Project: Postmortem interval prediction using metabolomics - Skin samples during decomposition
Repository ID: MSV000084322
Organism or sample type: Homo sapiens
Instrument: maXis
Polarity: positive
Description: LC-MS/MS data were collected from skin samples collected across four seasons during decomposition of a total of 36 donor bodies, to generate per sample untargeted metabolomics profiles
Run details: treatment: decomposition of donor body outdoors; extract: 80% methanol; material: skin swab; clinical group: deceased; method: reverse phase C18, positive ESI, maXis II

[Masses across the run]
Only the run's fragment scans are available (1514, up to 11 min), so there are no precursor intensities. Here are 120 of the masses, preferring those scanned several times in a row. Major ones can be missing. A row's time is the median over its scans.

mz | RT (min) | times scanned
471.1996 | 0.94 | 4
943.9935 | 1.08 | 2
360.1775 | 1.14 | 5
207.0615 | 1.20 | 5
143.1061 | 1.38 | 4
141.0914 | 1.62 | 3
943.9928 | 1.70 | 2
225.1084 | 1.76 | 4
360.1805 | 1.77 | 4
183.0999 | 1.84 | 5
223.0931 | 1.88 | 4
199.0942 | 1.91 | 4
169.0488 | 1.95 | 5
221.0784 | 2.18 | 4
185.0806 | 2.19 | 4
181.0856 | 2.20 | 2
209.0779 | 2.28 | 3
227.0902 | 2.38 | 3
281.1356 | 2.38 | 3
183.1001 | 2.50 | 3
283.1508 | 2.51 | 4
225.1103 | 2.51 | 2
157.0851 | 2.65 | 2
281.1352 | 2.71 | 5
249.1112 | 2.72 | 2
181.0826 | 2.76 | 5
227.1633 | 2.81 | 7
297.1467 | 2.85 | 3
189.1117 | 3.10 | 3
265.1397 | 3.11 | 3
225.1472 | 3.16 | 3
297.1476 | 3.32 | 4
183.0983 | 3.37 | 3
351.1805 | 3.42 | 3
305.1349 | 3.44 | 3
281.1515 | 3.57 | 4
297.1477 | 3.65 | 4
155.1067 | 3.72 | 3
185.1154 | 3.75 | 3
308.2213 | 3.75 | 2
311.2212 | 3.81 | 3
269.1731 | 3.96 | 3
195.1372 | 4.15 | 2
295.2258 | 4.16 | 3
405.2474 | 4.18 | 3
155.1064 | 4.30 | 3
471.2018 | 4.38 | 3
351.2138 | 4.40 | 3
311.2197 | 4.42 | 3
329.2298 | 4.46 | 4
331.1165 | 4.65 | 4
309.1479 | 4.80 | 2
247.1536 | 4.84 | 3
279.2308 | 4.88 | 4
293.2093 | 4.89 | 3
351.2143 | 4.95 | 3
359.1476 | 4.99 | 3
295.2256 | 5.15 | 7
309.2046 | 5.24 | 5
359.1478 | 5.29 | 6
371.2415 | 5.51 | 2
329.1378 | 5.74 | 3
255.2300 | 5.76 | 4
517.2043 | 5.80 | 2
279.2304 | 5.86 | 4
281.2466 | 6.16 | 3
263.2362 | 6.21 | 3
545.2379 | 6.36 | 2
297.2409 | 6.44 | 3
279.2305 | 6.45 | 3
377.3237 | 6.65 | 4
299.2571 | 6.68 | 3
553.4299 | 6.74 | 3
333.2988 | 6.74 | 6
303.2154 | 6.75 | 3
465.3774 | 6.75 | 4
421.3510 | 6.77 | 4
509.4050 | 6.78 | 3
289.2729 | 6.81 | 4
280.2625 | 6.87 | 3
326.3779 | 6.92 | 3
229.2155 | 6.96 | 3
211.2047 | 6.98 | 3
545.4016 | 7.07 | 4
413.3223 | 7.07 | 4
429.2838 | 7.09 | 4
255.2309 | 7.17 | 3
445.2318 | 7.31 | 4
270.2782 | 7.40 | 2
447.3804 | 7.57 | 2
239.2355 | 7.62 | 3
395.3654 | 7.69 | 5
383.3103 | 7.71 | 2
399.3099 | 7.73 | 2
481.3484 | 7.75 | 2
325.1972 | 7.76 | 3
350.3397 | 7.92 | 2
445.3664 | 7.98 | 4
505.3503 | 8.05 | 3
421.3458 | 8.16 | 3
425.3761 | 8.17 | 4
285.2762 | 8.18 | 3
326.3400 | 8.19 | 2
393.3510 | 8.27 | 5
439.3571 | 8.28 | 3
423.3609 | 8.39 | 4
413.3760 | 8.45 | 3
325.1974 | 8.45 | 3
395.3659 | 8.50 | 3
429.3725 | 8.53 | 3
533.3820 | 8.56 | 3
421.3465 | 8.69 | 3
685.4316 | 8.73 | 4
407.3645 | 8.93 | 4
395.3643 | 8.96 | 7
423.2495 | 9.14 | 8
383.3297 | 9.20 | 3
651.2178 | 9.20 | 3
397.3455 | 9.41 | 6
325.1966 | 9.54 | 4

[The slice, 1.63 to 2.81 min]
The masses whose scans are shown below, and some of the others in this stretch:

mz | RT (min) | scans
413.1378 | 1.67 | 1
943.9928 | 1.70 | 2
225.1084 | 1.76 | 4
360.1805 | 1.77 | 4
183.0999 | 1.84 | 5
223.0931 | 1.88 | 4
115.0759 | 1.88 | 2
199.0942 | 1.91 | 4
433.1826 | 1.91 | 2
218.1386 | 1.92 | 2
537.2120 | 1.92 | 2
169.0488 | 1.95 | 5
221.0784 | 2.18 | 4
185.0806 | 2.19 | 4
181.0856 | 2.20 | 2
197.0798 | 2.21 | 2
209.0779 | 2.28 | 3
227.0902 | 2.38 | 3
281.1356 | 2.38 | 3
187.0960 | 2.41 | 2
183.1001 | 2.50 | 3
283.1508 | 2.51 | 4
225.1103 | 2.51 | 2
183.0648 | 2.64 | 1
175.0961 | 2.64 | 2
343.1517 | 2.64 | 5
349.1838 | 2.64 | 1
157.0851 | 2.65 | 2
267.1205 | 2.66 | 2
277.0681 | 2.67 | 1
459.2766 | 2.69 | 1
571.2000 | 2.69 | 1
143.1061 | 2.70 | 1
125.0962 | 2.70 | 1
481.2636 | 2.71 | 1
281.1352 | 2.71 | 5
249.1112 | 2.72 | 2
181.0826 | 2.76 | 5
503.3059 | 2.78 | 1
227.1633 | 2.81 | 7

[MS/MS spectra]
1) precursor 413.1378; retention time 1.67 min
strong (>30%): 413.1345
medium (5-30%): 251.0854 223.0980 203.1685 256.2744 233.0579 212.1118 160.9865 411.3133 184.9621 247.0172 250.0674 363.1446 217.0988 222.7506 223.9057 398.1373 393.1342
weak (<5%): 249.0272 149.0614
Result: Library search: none. Formula: undetermined. Mass differences fit HF to 393.1342, C6H10O5 to 251.0854.

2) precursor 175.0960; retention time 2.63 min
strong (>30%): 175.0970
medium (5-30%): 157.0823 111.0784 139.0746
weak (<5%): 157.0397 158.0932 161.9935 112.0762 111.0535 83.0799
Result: Composition C8H15O4+; not identified further. A better scan would help confirm this.

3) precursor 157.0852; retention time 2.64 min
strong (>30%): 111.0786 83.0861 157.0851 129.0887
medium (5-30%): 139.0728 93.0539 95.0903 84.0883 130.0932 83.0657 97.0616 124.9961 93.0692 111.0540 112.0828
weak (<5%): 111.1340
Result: Composition C8H13O3+; not identified further. A better scan would help confirm this.

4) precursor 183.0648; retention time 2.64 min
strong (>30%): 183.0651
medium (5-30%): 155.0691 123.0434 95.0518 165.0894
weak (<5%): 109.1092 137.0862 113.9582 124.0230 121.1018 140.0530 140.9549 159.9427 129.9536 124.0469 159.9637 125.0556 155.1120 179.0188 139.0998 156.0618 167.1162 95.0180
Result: Likely formula C9H10O4 ([M+H]+, ion C9H11O4+).

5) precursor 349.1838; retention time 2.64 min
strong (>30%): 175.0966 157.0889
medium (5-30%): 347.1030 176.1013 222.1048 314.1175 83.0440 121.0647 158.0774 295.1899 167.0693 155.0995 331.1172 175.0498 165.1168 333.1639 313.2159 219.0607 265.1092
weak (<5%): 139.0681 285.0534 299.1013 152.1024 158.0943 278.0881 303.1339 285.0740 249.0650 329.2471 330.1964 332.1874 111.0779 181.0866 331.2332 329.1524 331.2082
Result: Ion formula probably C16H29O8+. This ion alone may not settle the call.

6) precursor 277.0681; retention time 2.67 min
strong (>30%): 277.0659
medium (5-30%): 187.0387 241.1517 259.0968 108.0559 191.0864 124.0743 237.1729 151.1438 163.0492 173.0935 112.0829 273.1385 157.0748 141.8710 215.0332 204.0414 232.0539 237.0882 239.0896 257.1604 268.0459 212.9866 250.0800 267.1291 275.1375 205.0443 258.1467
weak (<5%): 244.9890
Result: Ion formula probably C12H14NaO6+. This ion alone may not settle the call.

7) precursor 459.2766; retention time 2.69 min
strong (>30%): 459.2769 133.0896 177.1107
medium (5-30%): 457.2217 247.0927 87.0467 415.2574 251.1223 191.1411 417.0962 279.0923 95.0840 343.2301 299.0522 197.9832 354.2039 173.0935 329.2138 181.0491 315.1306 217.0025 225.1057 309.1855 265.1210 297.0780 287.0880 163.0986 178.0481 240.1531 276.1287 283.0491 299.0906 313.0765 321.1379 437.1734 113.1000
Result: Composition C20H43O11+; not identified further. A better scan would help confirm this.

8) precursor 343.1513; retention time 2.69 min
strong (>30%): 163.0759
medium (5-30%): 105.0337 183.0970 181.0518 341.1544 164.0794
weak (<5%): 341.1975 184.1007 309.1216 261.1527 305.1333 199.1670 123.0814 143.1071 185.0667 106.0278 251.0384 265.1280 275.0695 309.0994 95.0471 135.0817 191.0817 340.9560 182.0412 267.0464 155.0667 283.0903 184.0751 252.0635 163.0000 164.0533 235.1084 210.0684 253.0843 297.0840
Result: Fragments: 163.0759 C10H11O2+, 105.0337 C7H5O+. [M+H]+ of C20H22O5; best candidate, uncertain: Di(propylene glycol) dibenzoate, CC(COCC(C)OC(=O)c1ccccc1)OC(=O)c1ccccc1.
Possible structures for C20H22O5 [M+H]+ (probability):
Di(propylene glycol) dibenzoate, CC(COCC(C)OC(=O)c1ccccc1)OC(=O)c1ccccc1, p=0.52
2-(2-benzoyloxypropoxy)propyl benzoate, CC(COC(=O)c1ccccc1)OCC(C)OC(=O)c1ccccc1, p=0.05
3-(3-benzoyloxypropoxy)propyl benzoate, O=C(OCCCOCCCOC(=O)c1ccccc1)c1ccccc1, p=0.04
none of these, p=0.39

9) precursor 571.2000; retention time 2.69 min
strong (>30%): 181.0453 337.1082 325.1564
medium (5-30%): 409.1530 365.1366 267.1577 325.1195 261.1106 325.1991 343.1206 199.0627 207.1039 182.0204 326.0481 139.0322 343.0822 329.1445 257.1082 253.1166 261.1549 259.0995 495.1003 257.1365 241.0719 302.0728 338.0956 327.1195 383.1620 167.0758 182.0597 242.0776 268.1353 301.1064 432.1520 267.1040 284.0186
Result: Composition C26H35O14+; not identified further. A better scan would help confirm this. Much of the strong signal is not assigned to this ion.

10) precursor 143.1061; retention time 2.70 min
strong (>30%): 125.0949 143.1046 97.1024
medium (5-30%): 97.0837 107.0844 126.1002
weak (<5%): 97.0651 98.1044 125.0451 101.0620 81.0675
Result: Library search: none. Tentative formulas, best first: C8H15O2+, score 0.92. Top candidate: [M+H]+ of C8H14O2. Mass differences fit H2O to 125.0949. Low-mass fragments fit 97.1024 C7H13+.

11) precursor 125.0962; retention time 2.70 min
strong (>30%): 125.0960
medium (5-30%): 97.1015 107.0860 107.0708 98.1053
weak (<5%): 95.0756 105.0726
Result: Likely formula C8H12O ([M+H]+, ion C8H13O+). A better scan would help confirm this.
Possible structures for C8H12O [M+H]+ (probability):
3,4,4-Trimethyl-2-cyclopenten-1-one, CC1=CC(=O)CC1(C)C, p=0.08
3,4,5-trimethyl-2-cyclopenten-1-one, CC1=CC(=O)C(C)C1C, p=0.05
2,6-dimethylcyclohex-2-en-1-one, CC1=CCCC(C)C1=O, p=0.03
none of these, p=0.84

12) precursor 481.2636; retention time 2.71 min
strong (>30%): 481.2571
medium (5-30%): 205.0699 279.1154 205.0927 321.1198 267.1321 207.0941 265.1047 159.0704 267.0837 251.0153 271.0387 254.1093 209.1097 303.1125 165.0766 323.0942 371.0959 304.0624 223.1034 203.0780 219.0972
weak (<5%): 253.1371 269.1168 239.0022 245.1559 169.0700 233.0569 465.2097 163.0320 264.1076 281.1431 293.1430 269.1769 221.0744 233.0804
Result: Ion formula probably C20H42NaO11+. This ion alone may not settle the call.

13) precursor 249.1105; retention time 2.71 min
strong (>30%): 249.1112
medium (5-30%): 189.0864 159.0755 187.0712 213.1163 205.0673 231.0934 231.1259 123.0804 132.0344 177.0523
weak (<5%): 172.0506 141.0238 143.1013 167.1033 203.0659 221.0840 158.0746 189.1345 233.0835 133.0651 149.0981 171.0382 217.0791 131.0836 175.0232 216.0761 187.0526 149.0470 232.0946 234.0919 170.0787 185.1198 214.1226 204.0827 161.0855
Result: Ion formula probably C14H17O4+. A better scan would help confirm this.

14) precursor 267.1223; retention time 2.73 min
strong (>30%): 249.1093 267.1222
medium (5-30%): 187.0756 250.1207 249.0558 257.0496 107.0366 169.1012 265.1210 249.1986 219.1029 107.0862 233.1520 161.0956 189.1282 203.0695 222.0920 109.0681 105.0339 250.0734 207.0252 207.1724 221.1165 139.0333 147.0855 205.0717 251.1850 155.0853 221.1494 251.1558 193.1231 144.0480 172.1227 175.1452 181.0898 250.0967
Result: Ion formula probably C14H19O5+. A better scan would help confirm this.

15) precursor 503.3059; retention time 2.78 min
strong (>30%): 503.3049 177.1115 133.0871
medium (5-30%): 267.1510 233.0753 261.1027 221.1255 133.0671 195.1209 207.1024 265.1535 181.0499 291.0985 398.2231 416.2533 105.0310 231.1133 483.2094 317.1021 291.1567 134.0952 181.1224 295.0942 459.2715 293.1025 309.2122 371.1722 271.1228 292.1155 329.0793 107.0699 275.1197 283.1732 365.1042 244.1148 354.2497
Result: Likely undecaethylene glycol, OCCOCCOCCOCCOCCOCCOCCOCCOCCOCCOCCO (C22H46O12, [M+H]+). A better scan would help confirm this.
Possible structures for C22H46O12 [M+H]+ (probability):
undecaethylene glycol, OCCOCCOCCOCCOCCOCCOCCOCCOCCOCCOCCO, p=0.79
none of these, p=0.21

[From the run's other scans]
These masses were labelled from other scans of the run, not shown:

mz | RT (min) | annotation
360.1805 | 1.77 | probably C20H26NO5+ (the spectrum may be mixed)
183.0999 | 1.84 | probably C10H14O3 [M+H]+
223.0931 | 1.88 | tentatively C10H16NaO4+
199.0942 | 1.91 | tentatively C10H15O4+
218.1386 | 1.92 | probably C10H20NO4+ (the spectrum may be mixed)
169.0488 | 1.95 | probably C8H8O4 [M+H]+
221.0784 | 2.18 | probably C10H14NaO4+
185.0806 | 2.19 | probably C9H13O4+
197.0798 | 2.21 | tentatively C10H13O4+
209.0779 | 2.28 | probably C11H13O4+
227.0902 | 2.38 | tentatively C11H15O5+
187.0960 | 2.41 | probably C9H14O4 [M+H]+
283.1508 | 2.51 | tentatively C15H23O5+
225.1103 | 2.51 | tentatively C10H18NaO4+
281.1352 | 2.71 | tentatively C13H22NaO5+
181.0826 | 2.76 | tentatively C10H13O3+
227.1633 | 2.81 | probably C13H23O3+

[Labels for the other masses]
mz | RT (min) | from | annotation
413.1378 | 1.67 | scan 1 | no label
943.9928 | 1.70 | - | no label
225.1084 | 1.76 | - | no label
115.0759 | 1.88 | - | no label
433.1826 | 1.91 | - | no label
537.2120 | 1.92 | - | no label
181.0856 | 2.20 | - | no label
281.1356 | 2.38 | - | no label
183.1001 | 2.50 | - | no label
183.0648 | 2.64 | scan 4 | probably C9H10O4 [M+H]+
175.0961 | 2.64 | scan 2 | probably C8H15O4+
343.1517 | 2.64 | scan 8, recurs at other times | tentatively Di(propylene glycol) dibenzoate, C20H22O5 [M+H]+, usually a lab contaminant (perhaps background, or a peak's tail)
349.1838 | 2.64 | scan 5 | tentatively C16H29O8+
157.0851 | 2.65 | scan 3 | probably C8H13O3+
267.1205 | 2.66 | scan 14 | tentatively C14H19O5+
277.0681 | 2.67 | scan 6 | tentatively C12H14NaO6+
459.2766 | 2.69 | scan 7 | probably C20H43O11+
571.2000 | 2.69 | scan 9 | probably C26H35O14+ (the spectrum may be mixed)
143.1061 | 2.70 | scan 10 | no label
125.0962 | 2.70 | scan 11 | probably C8H12O [M+H]+
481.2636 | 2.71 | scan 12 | tentatively C20H42NaO11+
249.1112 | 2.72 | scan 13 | tentatively C14H17O4+
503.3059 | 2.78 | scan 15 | likely undecaethylene glycol, C22H46O12 [M+H]+, usually a lab contaminant